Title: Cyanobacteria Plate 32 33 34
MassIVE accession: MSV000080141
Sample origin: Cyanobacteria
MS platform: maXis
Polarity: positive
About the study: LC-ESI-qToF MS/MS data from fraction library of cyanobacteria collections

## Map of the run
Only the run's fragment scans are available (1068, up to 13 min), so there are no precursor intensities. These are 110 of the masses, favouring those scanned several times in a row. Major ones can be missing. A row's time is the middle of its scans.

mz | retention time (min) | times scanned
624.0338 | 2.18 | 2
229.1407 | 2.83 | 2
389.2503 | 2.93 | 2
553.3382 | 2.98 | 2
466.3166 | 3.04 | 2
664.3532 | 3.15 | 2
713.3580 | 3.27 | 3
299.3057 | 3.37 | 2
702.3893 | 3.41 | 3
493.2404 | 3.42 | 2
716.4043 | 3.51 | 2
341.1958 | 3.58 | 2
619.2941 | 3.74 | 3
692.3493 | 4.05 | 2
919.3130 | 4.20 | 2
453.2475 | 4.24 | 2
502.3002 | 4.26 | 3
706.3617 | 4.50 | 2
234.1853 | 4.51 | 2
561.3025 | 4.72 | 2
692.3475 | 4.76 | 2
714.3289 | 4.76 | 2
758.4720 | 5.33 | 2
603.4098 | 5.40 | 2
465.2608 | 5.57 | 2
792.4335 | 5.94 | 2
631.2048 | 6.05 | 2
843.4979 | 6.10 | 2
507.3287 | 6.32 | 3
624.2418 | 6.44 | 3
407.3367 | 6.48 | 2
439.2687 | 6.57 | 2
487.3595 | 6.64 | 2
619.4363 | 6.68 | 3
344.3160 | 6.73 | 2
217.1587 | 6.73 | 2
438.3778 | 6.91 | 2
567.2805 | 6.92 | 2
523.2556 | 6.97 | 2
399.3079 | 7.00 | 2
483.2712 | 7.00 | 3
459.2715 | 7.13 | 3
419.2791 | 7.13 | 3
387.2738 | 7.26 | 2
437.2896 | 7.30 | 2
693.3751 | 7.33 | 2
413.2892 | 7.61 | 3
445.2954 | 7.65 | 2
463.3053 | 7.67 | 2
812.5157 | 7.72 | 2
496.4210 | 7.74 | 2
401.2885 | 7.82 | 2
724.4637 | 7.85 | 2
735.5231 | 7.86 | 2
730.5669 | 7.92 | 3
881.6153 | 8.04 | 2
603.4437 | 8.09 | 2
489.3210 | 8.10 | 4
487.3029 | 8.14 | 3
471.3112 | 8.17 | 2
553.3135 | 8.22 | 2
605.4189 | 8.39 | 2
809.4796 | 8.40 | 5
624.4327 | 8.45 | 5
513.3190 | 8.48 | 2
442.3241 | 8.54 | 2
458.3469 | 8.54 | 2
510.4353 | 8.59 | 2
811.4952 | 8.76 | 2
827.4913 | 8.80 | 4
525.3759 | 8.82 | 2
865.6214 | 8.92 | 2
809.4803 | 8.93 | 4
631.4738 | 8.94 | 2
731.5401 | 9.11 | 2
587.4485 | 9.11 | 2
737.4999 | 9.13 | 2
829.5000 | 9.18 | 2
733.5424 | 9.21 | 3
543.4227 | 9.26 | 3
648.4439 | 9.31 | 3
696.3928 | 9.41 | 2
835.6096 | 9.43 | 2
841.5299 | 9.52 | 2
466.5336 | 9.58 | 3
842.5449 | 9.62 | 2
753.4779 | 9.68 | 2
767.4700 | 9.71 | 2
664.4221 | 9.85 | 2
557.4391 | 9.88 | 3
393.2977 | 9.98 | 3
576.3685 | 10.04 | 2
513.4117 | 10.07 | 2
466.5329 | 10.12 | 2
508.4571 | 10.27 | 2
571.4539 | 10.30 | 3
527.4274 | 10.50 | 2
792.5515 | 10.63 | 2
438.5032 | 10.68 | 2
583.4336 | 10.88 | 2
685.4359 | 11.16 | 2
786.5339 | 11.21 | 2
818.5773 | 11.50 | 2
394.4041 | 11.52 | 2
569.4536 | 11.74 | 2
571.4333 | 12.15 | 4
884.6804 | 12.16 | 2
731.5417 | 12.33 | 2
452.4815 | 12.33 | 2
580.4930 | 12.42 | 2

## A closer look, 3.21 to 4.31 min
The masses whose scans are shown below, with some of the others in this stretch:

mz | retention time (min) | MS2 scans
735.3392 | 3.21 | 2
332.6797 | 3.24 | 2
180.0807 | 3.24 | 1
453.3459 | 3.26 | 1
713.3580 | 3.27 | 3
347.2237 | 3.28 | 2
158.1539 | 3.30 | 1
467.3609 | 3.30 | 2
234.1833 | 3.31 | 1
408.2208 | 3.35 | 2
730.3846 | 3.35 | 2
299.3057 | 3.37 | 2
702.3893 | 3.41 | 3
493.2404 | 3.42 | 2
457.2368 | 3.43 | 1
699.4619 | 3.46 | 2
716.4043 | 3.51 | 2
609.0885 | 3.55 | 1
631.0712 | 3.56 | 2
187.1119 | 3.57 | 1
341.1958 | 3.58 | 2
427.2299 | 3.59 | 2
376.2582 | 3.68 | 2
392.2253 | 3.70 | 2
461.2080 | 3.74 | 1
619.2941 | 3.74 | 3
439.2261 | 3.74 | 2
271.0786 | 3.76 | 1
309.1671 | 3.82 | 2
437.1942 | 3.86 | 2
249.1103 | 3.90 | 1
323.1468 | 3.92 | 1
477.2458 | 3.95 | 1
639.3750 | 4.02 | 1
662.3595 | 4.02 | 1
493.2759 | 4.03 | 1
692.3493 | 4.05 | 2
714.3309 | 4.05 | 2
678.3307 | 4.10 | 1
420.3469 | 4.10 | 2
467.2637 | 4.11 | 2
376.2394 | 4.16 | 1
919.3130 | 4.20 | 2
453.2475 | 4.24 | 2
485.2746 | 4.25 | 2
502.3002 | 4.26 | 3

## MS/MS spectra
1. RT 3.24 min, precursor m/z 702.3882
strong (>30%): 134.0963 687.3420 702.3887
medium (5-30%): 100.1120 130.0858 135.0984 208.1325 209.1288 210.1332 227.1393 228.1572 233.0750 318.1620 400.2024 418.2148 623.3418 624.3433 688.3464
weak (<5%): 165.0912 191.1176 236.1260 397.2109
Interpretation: Precursor loses C6H6 to 624.3433. By mass alone: 134.0963 C9H12N+, 100.1120 C6H14N+.

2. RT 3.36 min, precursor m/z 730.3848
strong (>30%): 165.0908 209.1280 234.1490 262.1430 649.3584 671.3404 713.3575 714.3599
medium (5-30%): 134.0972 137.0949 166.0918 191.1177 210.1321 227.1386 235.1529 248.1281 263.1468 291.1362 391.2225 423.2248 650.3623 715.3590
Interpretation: Ion C37H56N5O8S+, likely [M+NH4]+ of C37H52N4O8S; structure open.
Annotated peaks:
- 134.0972 C9H12N+
- 165.0908 C10H13O2+
- 191.1177 C11H15N2O+
- 209.1280 C11H17N2O2+
- 227.1386 C11H19N2O3+
- 234.1490 C14H20NO2+
- 248.1281 C14H18NO3+
- 262.1430 C15H20NO3+
- 713.3575 C37H53N4O8S+ loss of NH3
- 715.3590 C36H53N5O8S+•

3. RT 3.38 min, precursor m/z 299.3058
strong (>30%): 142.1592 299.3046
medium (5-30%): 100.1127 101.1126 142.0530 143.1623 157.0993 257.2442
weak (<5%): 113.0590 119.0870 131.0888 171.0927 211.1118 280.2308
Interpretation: By mass alone: 142.1592 C9H20N+, 100.1127 C6H14N+. Tentative formulas, best first: C18H39N2O+ 0.40.

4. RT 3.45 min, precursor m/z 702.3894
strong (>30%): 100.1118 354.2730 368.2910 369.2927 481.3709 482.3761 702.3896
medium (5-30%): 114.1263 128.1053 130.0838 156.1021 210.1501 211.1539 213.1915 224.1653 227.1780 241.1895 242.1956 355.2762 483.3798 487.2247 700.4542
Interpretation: By mass alone: 100.1118 C6H14N+.

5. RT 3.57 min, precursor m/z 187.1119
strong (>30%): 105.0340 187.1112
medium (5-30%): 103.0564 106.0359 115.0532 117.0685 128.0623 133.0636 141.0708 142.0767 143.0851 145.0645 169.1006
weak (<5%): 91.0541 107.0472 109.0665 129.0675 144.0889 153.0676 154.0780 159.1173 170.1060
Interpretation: The ion is C13H15O+.
Annotated peaks:
- 105.0340 C7H5O+ loss of C6H10
- 115.0532 C9H7+ loss of C4H8O
- 133.0636 C9H9O+ loss of C4H6
- 141.0708 C11H9+ loss of C2H6O
- 143.0851 C11H11+ loss of C2H4O
- 145.0645 C10H9O+ loss of C3H6
- 159.1173 C12H15+ loss of CO
- 169.1006 C13H13+ loss of H2O
- 187.1112 C13H15O+ (precursor)

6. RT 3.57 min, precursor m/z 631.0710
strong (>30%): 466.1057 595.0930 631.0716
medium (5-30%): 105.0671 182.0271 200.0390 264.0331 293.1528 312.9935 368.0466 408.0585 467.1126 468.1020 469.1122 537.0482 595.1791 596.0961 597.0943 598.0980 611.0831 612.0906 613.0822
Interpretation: Ion C24H30Cl2N2NaO8S2+, likely [M+Na]+ of C24H30Cl2N2O8S2; structure open. Another ion of the same compound would help confirm this.
Annotated peaks:
- 182.0271 C8H8NO2S+
- 200.0390 C4H10NO8+
- 595.0930 C24H29ClN2NaO8S2+ loss of HCl
- 631.0716 C24H30Cl2N2NaO8S2+ (precursor)

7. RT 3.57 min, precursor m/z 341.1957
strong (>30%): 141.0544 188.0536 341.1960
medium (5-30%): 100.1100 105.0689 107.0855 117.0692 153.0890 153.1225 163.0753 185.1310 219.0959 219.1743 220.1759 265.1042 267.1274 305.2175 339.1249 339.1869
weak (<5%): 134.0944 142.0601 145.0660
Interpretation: By mass alone: 117.0692 C9H9+, 107.0855 C8H11+.

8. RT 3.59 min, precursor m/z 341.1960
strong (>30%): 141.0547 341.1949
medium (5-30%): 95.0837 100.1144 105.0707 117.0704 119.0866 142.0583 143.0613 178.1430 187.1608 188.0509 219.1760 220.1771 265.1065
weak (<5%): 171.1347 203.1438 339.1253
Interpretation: By mass alone: 117.0704 C9H9+, 105.0707 C8H9+.

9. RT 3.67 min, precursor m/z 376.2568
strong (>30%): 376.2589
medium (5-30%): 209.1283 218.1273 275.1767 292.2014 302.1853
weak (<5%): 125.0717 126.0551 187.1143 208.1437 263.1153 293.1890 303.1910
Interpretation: Tentatively CC(C)(C)C(=O)Nc1cc(NC(=O)C(C)(C)C)cc(NC(=O)C(C)(C)C)c1 (C21H33N3O3, [M+H]+). Class: Benzene and substituted derivatives.
Annotated peaks:
- 125.0717 C6H9N2O+
- 126.0551 C6H8NO2+
- 208.1437 C11H18N3O+ loss of C10H16O2
- 209.1283 C11H17N2O2+ loss of C10H17NO
- 218.1273 C12H16N3O+ loss of C9H18O2
- 275.1767 C16H23N2O2+ loss of C5H11NO
- 292.2014 C16H26N3O2+ loss of C5H8O
- 302.1853 C17H24N3O2+ loss of C4H10O
- 376.2589 C21H34N3O3+ (precursor)
Ranked candidates for C21H33N3O3 [M+H]+:
- CC(C)(C)C(=O)Nc1cc(NC(=O)C(C)(C)C)cc(NC(=O)C(C)(C)C)c1, p=0.70
- not listed, p=0.30

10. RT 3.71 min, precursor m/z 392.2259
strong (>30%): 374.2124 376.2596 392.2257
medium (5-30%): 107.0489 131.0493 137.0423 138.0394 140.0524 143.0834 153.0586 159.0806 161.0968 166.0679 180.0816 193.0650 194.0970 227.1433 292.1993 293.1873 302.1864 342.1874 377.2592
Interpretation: Ion formula probably C22H34NO3S+. This scan alone may not settle the call.
Annotated peaks:
- 107.0489 C7H7O+
- 131.0493 C9H7O+
- 137.0423 C8H9S+
- 140.0524 C7H10NS+
- 153.0586 C5H13O3S+
- 159.0806 C11H11O+
- 161.0968 C11H13O+
- 166.0679 C9H12NS+
- 193.0650 C14H9O+
- 227.1433 C16H19O+ loss of C6H15NO2S
- 302.1864 C19H26O3+•
- 342.1874 C21H28NOS+
- 374.2124 C22H32NO2S+ loss of H2O
- 392.2257 C22H34NO3S+ (precursor)

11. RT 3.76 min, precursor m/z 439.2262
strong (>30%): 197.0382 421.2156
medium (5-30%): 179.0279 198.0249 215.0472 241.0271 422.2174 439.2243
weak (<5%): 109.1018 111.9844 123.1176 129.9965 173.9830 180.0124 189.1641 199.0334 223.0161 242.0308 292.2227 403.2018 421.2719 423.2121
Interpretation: Precursor loses H2O to 421.2156. Tentative formulas, best first: C22H35N2O5S+ 0.30.

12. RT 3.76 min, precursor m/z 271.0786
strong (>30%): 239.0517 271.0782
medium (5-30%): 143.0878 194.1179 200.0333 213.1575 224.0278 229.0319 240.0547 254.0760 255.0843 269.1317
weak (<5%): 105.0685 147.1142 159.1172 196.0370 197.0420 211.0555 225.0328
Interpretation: Precursor loses CH4O to 239.0517. Tentative formulas, best first: C16H15O2S+ 0.51; C10H16NaO7+ 0.25. Top candidate: [M+H]+ of C16H14O2S. Under C16H15O2S+: fragments: 239.0517 C15H11OS+, 229.0319 C13H9O2S+.

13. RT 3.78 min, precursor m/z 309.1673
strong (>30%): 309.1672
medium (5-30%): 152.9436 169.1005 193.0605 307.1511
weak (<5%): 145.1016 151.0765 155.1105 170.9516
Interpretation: Ion formula probably C15H26NaO5+.

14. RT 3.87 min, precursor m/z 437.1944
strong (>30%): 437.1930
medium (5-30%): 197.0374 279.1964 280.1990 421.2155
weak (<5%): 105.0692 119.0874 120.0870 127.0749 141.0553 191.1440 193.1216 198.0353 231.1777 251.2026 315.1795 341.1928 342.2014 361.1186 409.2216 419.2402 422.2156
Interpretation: Ion formula probably C24H30NaO6+. This scan alone may not settle the call.

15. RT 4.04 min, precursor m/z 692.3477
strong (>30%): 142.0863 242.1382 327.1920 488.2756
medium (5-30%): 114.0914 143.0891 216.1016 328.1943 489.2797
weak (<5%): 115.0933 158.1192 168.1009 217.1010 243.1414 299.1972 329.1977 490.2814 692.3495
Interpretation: Ion C37H50N5O6S+, likely [M+H]+ of C37H49N5O6S; structure open. Another ion of the same compound would help confirm this.
Annotated peaks:
- 114.0914 C6H12NO+
- 142.0863 C7H12NO2+
- 168.1009 C9H14NO2+
- 216.1016 C13H14NO2+
- 327.1920 C16H27N2O5+
- 692.3495 C37H50N5O6S+ (precursor)

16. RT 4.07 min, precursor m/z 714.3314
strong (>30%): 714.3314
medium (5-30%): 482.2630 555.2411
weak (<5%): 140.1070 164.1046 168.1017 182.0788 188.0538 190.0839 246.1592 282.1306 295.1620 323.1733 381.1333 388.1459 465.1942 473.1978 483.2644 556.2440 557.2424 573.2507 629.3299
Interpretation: Appears at about the same time as scan 15, and together they fit one molecule, C37H49N5O6S, as [M+H]+ there and [M+Na]+ here. So this ion is probably C37H49N5NaO6S+.
Annotated peaks:
- 140.1070 C8H14NO+
- 164.1046 C8H15NNaO+
- 168.1017 C9H14NO2+
- 182.0788 C7H13NNaO3+
- 190.0839 C9H13NNaO2+
- 714.3314 C37H49N5NaO6S+ (precursor)

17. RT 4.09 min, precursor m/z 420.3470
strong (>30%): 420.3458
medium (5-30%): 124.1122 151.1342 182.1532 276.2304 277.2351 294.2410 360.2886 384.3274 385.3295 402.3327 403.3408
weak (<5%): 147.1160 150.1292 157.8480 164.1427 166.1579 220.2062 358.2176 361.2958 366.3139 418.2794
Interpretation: Ion C26H46NO3+, likely [M+H]+ of C26H45NO3; structure open.
Annotated peaks:
- 124.1122 C8H14N+
- 147.1160 C11H15+
- 164.1427 C11H18N+
- 166.1579 C11H20N+
- 182.1532 C11H20NO+
- 220.2062 C15H26N+
- 276.2304 C18H30NO+ loss of C8H16O2
- 294.2410 C18H32NO2+ loss of C8H14O
- 360.2886 C23H38NO2+ loss of C3H8O
- 361.2958 C23H39NO2+•
- 366.3139 C26H40N+ loss of 3 H2O
- 384.3274 C26H42NO+ loss of 2 H2O
- 420.3458 C26H46NO3+ (precursor)

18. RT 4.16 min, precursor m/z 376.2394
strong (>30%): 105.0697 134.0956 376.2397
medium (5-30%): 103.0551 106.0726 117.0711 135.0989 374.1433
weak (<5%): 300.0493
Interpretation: By mass alone: 105.0697 C8H9+, 103.0551 C8H7+.

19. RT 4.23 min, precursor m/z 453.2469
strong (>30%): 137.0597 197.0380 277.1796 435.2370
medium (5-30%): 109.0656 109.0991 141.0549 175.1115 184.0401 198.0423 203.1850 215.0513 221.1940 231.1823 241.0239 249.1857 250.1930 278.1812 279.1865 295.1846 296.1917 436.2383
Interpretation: Precursor loses H2O to 435.2370. By mass alone: 141.0549 C7H9O3+, 109.0656 C7H9O+.

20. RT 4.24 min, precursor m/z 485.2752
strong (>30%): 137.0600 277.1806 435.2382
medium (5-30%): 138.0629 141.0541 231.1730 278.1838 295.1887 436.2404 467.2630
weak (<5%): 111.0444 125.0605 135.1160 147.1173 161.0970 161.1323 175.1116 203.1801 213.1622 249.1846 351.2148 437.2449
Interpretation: Ion formula probably C25H41O9+. Another ion of the same compound would help confirm this.
Annotated peaks:
- 111.0444 C6H7O2+
- 137.0600 C8H9O2+
- 141.0541 C7H9O3+
- 231.1730 C16H23O+
- 277.1806 C17H25O3+
- 295.1887 C17H27O4+ loss of C8H14O5
- 351.2148 C20H31O5+ loss of C5H10O4
- 435.2382 C24H35O7+
- 467.2630 C25H39O8+ loss of H2O

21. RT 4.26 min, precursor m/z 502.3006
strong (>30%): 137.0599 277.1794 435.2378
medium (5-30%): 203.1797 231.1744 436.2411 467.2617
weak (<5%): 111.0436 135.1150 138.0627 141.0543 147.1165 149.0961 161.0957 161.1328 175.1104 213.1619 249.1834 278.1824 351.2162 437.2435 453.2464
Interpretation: Ion C25H44NO9+, likely [M+NH4]+ of C25H40O9; structure open.
Annotated peaks:
- 137.0599 C8H9O2+
- 141.0543 C7H9O3+
- 203.1797 C15H23+
- 231.1744 C16H23O+
- 277.1794 C17H25O3+
- 435.2378 C24H35O7+
- 467.2617 C25H39O8+ loss of H2O + NH3

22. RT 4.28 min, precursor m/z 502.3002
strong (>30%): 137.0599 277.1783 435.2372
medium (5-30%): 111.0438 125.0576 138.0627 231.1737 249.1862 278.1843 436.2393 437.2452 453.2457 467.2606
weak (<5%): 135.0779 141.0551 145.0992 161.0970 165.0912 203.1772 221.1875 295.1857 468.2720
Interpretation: Ion C25H44NO9+, likely [M+NH4]+ of C25H40O9; structure open.
Annotated peaks:
- 111.0438 C6H7O2+
- 137.0599 C8H9O2+
- 161.0970 C11H13O+
- 231.1737 C16H23O+
- 249.1862 C16H25O2+
- 277.1783 C17H25O3+
- 435.2372 C24H35O7+
- 453.2457 C24H37O8+
- 467.2606 C25H39O8+ loss of H2O + NH3

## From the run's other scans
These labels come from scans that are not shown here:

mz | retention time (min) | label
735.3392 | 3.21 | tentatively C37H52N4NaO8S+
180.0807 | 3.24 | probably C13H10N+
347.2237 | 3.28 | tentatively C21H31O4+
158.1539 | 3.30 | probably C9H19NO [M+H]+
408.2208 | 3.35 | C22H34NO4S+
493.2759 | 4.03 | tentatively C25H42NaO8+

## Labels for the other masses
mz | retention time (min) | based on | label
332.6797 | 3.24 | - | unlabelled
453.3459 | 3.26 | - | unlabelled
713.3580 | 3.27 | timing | probably [M+H]+ of the molecule that gives 730.3846 (C37H52N4O8S)
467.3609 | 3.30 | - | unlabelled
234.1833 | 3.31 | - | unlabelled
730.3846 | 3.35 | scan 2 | probably C37H52N4O8S [M+NH4]+
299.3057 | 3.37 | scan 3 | unlabelled
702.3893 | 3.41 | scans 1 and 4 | unlabelled
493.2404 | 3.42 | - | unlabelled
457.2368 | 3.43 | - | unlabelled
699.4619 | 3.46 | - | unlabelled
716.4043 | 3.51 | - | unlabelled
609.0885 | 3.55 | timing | probably [M+H]+ of the molecule that gives 631.0712 (C24H30Cl2N2O8S2)
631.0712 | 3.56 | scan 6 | probably C24H30Cl2N2O8S2 [M+Na]+
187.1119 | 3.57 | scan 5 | C13H15O+
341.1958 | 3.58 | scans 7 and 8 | unlabelled
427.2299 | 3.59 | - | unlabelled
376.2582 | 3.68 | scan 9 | tentatively CC(C)(C)C(=O)Nc1cc(NC(=O)C(C)(C)C)cc(NC(=O)C(C)(C)C)c1, C21H33N3O3 [M+H]+, usually a lab contaminant
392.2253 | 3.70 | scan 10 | tentatively C22H34NO3S+
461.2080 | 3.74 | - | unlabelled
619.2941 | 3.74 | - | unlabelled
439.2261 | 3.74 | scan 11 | unlabelled
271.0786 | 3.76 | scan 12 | unlabelled
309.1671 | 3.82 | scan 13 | tentatively C15H26NaO5+
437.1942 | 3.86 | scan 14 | tentatively C24H30NaO6+
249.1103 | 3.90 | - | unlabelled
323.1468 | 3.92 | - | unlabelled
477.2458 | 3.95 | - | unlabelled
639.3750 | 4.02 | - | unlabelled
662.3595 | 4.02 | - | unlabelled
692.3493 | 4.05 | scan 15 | probably C37H49N5O6S [M+H]+
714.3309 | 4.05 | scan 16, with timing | probably [M+Na]+ of the molecule that gives 692.3493 (C37H49N5O6S)
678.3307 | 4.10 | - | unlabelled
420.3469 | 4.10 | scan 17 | probably C26H45NO3 [M+H]+
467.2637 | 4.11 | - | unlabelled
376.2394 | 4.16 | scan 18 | unlabelled
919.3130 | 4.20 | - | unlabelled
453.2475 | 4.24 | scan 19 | unlabelled
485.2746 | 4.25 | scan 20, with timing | probably [M+H]+ of the molecule that gives 502.3002 (C25H40O9)
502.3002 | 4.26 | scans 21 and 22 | probably C25H40O9 [M+NH4]+

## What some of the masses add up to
- At 3.35 min, 2 masses probably come from one molecule, C37H52N4O8S: 730.3846 [M+NH4]+ and 713.3580 [M+H]+.
- At 3.56 min, 2 masses probably come from one molecule, C24H30Cl2N2O8S2: 631.0712 [M+Na]+ and 609.0885 [M+H]+.
- At 4.05 min, 2 masses probably come from one molecule, C37H49N5O6S: 692.3493 [M+H]+ and 714.3309 [M+Na]+.
- At 4.26 min, 2 masses probably come from one molecule, C25H40O9: 502.3002 [M+NH4]+ and 485.2746 [M+H]+.